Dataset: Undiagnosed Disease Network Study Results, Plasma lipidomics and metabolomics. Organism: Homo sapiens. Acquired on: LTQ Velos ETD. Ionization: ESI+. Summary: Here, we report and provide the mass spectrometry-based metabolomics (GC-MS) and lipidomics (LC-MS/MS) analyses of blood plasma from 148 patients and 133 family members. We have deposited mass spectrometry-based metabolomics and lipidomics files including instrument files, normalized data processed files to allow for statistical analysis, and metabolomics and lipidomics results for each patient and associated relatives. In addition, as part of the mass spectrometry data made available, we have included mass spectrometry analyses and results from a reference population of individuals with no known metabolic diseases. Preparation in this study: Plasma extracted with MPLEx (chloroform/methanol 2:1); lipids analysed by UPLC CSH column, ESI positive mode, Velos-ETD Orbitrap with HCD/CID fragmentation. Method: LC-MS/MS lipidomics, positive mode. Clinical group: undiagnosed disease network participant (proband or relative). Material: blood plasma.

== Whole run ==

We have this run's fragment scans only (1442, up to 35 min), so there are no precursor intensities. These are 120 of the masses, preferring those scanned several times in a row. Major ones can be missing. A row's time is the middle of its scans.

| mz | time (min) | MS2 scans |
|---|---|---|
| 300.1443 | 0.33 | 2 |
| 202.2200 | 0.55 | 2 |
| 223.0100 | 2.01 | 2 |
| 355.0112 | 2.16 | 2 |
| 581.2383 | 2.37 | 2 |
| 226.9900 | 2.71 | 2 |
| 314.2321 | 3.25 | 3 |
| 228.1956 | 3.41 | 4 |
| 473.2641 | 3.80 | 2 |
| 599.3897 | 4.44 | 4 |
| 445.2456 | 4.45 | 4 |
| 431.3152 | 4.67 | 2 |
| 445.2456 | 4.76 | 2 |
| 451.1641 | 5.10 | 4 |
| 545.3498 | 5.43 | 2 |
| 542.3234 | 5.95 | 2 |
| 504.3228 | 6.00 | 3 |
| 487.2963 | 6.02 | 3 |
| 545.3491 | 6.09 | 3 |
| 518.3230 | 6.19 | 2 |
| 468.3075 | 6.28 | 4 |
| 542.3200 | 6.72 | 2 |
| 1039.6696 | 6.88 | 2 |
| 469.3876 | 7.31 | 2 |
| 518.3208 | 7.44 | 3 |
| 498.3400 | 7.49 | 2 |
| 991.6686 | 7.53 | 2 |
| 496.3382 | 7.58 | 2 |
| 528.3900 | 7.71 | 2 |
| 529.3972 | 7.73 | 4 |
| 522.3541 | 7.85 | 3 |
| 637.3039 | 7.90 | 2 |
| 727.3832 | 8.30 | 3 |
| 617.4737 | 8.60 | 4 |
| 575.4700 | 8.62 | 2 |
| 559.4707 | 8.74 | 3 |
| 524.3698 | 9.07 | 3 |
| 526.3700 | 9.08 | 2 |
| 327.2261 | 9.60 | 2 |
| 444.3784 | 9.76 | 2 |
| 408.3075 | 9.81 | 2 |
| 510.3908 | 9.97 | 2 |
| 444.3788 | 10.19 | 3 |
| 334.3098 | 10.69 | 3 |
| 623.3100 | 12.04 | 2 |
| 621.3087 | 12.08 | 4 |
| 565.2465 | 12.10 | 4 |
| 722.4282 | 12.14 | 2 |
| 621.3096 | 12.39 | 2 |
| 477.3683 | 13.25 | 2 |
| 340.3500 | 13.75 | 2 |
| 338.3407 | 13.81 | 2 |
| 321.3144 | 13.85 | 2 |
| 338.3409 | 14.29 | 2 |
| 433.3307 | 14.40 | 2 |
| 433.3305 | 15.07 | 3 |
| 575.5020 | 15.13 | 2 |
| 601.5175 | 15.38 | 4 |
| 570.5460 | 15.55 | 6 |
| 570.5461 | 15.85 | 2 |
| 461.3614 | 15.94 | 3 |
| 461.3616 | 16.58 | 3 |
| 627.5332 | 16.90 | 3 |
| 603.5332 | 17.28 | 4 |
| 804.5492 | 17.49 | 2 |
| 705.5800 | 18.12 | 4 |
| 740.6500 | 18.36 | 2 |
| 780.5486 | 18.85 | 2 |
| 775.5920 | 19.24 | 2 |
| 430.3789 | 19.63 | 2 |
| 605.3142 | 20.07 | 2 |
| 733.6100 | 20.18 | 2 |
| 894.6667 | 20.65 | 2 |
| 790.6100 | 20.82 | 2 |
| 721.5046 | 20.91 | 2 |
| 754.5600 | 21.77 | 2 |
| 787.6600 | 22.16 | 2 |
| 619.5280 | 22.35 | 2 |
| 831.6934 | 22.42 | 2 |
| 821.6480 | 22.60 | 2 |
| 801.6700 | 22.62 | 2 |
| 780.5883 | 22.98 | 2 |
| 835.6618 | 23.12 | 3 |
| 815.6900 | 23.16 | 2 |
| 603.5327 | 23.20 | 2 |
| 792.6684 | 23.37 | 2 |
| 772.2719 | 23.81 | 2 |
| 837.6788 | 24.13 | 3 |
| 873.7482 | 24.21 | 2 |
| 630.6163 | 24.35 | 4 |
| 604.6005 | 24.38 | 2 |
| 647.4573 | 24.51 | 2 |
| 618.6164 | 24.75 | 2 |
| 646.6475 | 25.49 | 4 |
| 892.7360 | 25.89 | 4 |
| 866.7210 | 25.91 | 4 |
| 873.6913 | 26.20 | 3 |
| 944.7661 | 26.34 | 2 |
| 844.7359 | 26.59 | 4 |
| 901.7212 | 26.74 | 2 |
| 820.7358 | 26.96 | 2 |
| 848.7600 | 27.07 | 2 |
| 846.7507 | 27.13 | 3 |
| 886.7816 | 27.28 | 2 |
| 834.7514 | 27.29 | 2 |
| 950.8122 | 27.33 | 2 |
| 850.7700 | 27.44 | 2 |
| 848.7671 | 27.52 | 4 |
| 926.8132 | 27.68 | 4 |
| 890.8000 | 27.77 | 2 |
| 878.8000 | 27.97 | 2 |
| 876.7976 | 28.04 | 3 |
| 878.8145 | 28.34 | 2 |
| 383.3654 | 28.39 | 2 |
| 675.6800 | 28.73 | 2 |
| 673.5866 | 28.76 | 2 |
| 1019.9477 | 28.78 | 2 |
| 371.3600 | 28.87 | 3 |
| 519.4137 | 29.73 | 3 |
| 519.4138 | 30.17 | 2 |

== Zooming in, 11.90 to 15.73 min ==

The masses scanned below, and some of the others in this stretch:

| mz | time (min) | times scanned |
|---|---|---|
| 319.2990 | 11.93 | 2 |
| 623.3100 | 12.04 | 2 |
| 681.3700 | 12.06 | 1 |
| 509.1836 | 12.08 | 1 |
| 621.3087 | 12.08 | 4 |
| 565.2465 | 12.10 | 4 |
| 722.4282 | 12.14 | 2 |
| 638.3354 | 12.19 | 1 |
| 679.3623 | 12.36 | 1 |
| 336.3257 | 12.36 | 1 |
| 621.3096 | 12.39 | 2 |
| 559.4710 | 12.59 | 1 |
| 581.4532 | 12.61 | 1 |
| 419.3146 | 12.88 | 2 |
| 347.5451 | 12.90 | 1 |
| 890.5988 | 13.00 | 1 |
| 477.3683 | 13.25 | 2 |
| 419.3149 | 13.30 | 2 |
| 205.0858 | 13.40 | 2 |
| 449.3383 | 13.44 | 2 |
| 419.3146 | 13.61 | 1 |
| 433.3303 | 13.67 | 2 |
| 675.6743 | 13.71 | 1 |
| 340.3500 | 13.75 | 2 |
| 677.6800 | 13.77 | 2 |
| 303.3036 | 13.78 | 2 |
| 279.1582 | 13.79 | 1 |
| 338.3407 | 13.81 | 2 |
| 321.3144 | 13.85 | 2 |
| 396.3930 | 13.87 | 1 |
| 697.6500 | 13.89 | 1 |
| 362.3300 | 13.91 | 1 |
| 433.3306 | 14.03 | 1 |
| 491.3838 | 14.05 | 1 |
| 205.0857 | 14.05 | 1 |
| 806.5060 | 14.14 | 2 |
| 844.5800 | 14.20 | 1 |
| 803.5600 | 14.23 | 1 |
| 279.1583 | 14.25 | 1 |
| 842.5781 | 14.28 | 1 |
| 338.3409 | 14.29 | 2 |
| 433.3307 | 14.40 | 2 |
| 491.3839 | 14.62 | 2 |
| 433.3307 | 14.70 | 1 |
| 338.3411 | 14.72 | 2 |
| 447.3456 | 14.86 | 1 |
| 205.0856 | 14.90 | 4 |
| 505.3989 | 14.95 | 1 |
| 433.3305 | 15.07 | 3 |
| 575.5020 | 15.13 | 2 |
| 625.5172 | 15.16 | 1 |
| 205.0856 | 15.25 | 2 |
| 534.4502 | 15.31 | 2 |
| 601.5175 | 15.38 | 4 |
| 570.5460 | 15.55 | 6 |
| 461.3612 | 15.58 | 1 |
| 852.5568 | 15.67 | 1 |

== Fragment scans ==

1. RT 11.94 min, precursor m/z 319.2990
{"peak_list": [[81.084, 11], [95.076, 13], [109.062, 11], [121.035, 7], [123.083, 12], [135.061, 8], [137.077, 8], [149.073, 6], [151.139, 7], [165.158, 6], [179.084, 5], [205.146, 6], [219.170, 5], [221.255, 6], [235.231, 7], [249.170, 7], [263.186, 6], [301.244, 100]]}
Composition C22H39O+; not identified further. This scan alone may not settle the call. Much of the strong signal is not assigned to this ion.

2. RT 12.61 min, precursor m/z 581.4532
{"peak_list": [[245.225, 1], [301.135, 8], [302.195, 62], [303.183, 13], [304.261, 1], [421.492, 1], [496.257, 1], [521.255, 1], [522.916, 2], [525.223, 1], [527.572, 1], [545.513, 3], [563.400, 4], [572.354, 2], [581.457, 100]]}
Tentative composition C36H62NaO4+. This ion alone may not settle the call.

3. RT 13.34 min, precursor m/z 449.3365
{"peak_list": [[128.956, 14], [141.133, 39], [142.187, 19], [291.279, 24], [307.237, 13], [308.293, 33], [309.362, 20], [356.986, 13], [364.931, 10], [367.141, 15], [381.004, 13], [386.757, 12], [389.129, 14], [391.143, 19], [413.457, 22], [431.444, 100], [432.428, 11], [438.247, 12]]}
Tentative composition C26H45N2O4+. This scan alone may not settle the call. Much of the strong signal is not assigned to this ion.

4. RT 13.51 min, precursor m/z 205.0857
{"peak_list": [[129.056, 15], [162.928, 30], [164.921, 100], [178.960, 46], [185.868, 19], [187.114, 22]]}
Likely inorganic or metal-containing ion. This scan alone may not settle the call.

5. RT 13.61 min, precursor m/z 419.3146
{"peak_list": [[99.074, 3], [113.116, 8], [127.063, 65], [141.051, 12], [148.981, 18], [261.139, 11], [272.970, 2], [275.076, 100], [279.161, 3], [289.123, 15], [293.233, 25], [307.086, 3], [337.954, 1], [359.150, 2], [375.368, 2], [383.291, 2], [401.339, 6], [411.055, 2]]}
Composition C26H43O4+; not identified further. This scan alone may not settle the call. Much of the strong signal is not assigned to this ion.

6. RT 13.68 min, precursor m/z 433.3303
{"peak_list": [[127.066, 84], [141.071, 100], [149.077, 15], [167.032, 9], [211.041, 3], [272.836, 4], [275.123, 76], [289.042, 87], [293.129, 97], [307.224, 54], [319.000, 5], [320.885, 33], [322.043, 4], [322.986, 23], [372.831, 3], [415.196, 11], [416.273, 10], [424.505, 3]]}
Tentative composition C27H45O4+. This scan alone may not settle the call. Much of the strong signal is not assigned to this ion.

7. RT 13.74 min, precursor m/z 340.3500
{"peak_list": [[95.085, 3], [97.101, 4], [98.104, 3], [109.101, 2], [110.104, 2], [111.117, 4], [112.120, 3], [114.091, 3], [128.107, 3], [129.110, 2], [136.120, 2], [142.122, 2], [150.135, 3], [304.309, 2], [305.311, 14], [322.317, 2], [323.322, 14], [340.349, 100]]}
Low-mass fragments fit 128.107 C7H14NO+, 114.091 C6H12NO+, 111.117 C8H15+, 109.101 C8H13+, 97.101 C7H13+, 95.085 C7H11+. No confident formula. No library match.

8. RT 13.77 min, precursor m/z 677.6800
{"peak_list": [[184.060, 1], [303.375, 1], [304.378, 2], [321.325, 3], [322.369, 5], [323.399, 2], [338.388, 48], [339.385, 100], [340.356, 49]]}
Tentative composition C44H87N2O2+. The selected precursor is its M+2 isotope peak.

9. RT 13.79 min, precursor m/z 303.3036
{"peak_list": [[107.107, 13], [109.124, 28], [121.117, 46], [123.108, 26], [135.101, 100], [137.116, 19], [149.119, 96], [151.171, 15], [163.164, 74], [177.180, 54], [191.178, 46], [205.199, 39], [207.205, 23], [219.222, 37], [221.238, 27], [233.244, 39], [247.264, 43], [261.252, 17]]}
Composition C22H39+; not identified further. This scan alone may not settle the call. Much of the strong signal is not assigned to this ion.

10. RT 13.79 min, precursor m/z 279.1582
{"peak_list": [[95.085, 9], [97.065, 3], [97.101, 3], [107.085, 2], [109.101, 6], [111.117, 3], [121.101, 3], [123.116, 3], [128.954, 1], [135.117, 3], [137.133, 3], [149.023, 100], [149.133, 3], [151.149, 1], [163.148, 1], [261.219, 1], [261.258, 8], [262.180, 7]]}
C16H23O4+; most likely C16H22O4 as [M+H]+. No structure assigned. Class: Benzene and substituted derivatives.
Peak assignments: m/z 95.085 C7H11+ (loss of C9H12O4) | m/z 109.101 C8H13+ (loss of C8H10O4) | m/z 149.023 C8H5O3+ (loss of C8H18O)

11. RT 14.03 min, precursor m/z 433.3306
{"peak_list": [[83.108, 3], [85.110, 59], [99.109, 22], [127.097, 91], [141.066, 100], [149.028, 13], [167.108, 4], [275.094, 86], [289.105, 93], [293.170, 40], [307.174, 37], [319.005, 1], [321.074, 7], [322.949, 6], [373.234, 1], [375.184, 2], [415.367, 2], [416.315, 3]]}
Tentative composition C27H45O4+. This scan alone may not settle the call. Much of the strong signal is not assigned to this ion.

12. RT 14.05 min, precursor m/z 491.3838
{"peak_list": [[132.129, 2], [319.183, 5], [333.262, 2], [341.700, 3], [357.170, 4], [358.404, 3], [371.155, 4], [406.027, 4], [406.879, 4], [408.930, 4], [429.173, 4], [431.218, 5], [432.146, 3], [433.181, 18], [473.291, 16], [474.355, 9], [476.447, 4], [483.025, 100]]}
Tentative composition C29H51N2O4+. This scan alone may not settle the call. Much of the strong signal is not assigned to this ion.

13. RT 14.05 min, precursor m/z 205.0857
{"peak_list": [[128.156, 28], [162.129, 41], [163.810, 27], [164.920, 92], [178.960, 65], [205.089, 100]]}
Likely inorganic or metal-containing ion. This scan alone may not settle the call.

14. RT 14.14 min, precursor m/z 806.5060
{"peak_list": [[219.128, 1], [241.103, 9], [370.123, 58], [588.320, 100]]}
C48H69N3NaO6+; most likely C48H69N3O6 as [M+Na]+. No structure assigned. Class: Benzene and substituted derivatives. This scan alone may not settle the call.
Peak assignments: m/z 370.123 C27H16NO+ | m/z 588.320 C36H43N3NaO3+

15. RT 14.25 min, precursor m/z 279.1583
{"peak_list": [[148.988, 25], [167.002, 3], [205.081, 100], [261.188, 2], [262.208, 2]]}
C16H23O4+; most likely C16H22O4 as [M+H]+. No structure assigned. Much of the strong signal is not assigned to this ion.

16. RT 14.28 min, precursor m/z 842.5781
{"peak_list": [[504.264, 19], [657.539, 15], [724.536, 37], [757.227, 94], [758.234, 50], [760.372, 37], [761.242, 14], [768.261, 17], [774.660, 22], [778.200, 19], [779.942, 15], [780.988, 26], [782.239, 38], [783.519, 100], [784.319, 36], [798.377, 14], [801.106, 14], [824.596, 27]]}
Tentative composition C50H76N5O6+. This ion alone may not settle the call. Much of the strong signal is not assigned to this ion.

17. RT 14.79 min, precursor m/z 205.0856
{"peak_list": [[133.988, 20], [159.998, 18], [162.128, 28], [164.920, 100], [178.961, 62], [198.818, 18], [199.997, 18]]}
Likely inorganic or metal-containing ion. This scan alone may not settle the call.

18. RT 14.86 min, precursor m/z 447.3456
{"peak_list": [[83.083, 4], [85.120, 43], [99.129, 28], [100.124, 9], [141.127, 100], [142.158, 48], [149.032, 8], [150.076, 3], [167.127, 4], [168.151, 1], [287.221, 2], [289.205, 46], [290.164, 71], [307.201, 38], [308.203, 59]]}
Tentative composition C28H47O4+. Much of the strong signal is not assigned to this ion.

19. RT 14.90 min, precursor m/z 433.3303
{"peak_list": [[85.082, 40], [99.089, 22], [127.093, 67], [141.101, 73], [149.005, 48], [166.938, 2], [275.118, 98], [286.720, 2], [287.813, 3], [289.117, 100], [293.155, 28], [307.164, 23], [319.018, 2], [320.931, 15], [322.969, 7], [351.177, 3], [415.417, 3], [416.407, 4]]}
Tentative composition C27H45O4+. This scan alone may not settle the call. Much of the strong signal is not assigned to this ion.

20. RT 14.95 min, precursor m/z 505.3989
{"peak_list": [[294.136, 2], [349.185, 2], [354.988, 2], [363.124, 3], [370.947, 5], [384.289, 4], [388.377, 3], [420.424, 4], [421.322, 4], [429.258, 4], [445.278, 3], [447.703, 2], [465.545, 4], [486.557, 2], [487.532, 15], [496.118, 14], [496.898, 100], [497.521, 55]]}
Tentative composition C30H53N2O4+. This scan alone may not settle the call. Much of the strong signal is not assigned to this ion.

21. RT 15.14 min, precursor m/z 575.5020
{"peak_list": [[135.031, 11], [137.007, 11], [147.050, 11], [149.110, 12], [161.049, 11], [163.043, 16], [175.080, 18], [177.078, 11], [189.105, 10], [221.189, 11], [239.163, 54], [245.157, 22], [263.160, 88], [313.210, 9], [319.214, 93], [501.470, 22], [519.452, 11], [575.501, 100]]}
Composition C37H67O4+; not identified further. This scan alone may not settle the call. Much of the strong signal is not assigned to this ion.

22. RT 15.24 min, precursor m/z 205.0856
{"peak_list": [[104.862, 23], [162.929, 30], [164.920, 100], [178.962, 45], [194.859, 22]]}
Tentative composition C12H13O3+. This scan alone may not settle the call.

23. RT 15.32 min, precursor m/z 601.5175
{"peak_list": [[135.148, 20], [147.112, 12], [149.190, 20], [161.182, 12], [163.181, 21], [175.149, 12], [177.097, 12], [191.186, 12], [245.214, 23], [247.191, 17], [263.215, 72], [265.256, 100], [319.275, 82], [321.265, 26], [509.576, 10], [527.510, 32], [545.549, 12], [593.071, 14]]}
Tentative composition C39H69O4+. This scan alone may not settle the call. Much of the strong signal is not assigned to this ion.

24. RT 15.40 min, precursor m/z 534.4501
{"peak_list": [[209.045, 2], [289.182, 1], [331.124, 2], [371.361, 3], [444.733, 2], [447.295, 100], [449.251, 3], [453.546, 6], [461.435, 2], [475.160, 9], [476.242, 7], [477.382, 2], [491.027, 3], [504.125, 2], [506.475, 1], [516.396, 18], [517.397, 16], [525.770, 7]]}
Tentative composition C33H60NO4+. This scan alone may not settle the call. Much of the strong signal is not assigned to this ion.

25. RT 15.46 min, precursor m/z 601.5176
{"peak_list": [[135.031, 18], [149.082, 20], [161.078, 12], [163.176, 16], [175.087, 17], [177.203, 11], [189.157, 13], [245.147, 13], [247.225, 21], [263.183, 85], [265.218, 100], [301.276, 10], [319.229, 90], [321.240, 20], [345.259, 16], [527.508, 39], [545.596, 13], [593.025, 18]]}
Tentative composition C39H69O4+. This scan alone may not settle the call.

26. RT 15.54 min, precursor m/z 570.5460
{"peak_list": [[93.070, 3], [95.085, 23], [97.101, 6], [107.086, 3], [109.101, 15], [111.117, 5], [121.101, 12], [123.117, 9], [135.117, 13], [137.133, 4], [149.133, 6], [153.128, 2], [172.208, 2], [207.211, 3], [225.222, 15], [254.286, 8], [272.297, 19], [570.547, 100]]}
Low-mass fragments fit 153.128 C10H17O+, 149.133 C11H17+, 137.133 C10H17+, 135.117 C10H15+, 123.117 C9H15+, 121.101 C9H13+, 111.117 C8H15+, 109.101 C8H13+, 107.086 C8H11+, 97.101 C7H13+, 95.085 C7H11+, 93.070 C7H9+. No confident formula. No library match.

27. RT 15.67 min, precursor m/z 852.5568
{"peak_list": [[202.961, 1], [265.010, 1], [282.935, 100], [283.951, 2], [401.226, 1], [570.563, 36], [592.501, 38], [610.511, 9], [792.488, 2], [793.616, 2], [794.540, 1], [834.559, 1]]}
Tentative composition C43H83NO13P+. This ion alone may not settle the call.
Peak assignments: m/z 570.563 C39H72NO+

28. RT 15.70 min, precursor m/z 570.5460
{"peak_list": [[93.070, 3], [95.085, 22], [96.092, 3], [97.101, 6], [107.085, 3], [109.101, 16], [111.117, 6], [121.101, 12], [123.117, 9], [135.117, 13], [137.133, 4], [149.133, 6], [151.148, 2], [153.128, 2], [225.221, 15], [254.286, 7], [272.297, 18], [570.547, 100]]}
Low-mass fragments fit 153.128 C10H17O+, 151.148 C11H19+, 149.133 C11H17+, 137.133 C10H17+, 135.117 C10H15+, 123.117 C9H15+, 121.101 C9H13+, 111.117 C8H15+, 109.101 C8H13+, 107.085 C8H11+, 97.101 C7H13+, 95.085 C7H11+, 93.070 C7H9+. No confident formula. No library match.

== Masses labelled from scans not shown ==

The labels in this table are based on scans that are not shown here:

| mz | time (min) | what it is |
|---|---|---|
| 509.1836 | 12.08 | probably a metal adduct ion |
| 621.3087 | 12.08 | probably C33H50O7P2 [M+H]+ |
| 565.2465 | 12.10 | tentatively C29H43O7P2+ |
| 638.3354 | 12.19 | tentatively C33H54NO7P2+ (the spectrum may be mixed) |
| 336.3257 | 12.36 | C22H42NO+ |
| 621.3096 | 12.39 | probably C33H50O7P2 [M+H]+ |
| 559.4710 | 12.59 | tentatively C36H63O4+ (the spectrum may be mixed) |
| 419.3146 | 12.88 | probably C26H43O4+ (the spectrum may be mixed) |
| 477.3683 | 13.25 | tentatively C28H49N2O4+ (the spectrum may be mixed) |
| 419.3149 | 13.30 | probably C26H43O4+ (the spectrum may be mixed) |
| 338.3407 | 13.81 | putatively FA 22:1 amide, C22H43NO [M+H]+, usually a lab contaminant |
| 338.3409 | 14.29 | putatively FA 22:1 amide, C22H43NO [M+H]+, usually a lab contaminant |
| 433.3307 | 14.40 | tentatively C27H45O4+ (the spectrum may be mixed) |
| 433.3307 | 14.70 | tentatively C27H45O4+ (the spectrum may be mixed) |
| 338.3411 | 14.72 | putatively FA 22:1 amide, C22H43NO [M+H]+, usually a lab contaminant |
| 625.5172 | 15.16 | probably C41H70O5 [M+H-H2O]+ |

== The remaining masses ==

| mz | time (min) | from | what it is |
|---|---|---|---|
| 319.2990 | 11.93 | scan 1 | probably C22H39O+ (the spectrum may be mixed) |
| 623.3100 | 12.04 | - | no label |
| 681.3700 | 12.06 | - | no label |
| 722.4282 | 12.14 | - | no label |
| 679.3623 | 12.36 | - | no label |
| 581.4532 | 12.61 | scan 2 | tentatively C36H62NaO4+ |
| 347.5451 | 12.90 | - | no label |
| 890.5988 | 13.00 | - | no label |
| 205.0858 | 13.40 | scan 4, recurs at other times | probably an inorganic or metal-containing ion (perhaps background, or a peak's tail) |
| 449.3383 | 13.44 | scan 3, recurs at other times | tentatively C26H45N2O4+ (the spectrum may be mixed) (perhaps background, or a peak's tail) |
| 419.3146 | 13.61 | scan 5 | probably C26H43O4+ (the spectrum may be mixed) |
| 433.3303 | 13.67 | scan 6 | tentatively C27H45O4+ (the spectrum may be mixed) |
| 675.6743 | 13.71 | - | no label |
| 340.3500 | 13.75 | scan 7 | no label |
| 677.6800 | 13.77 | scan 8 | perhaps an isotope peak of C44H87N2O2+ |
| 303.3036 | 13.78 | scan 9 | probably C22H39+ (the spectrum may be mixed) |
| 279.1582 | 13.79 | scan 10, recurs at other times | probably C16H22O4 [M+H]+ (perhaps background, or a peak's tail) |
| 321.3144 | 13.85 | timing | probably [M+H-NH3]+ of the molecule that gives 338.3407 (putatively FA 22:1 amide), usually a lab contaminant |
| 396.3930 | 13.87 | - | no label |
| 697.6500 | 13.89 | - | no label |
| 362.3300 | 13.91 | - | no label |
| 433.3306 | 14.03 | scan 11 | tentatively C27H45O4+ (the spectrum may be mixed) |
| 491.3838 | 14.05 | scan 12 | tentatively C29H51N2O4+ (the spectrum may be mixed) |
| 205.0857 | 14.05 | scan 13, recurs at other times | probably an inorganic or metal-containing ion (perhaps background, or a peak's tail) |
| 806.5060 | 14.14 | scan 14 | probably C48H69N3O6 [M+Na]+ |
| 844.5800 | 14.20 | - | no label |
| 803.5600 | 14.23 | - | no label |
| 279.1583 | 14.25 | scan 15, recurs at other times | probably C16H22O4 [M+H]+ (the spectrum may be mixed) (perhaps background, or a peak's tail) |
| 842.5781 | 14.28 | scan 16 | tentatively C50H76N5O6+ (the spectrum may be mixed) |
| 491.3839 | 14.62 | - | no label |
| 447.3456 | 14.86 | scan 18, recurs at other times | tentatively C28H47O4+ (the spectrum may be mixed) (perhaps background, or a peak's tail) |
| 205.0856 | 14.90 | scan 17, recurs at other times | probably an inorganic or metal-containing ion (perhaps background, or a peak's tail) |
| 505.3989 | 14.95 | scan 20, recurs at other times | tentatively C30H53N2O4+ (the spectrum may be mixed) (perhaps background, or a peak's tail) |
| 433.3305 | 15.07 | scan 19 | tentatively C27H45O4+ (the spectrum may be mixed) |
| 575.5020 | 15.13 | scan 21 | probably C37H67O4+ (the spectrum may be mixed) |
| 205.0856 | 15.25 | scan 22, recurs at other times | tentatively C12H13O3+ (perhaps background, or a peak's tail) |
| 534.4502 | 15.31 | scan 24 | tentatively C33H60NO4+ (the spectrum may be mixed) |
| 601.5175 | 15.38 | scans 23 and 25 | tentatively C39H69O4+ (the spectrum may be mixed) |
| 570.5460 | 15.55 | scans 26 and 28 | no label |
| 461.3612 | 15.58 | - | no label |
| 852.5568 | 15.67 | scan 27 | tentatively C43H83NO13P+ |

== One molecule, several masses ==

- At 13.81 min, 2 masses probably come from one molecule, putatively FA 22:1 amide (C22H43NO), usually a lab contaminant: 338.3407 [M+H]+ and 321.3144 [M+H-NH3]+.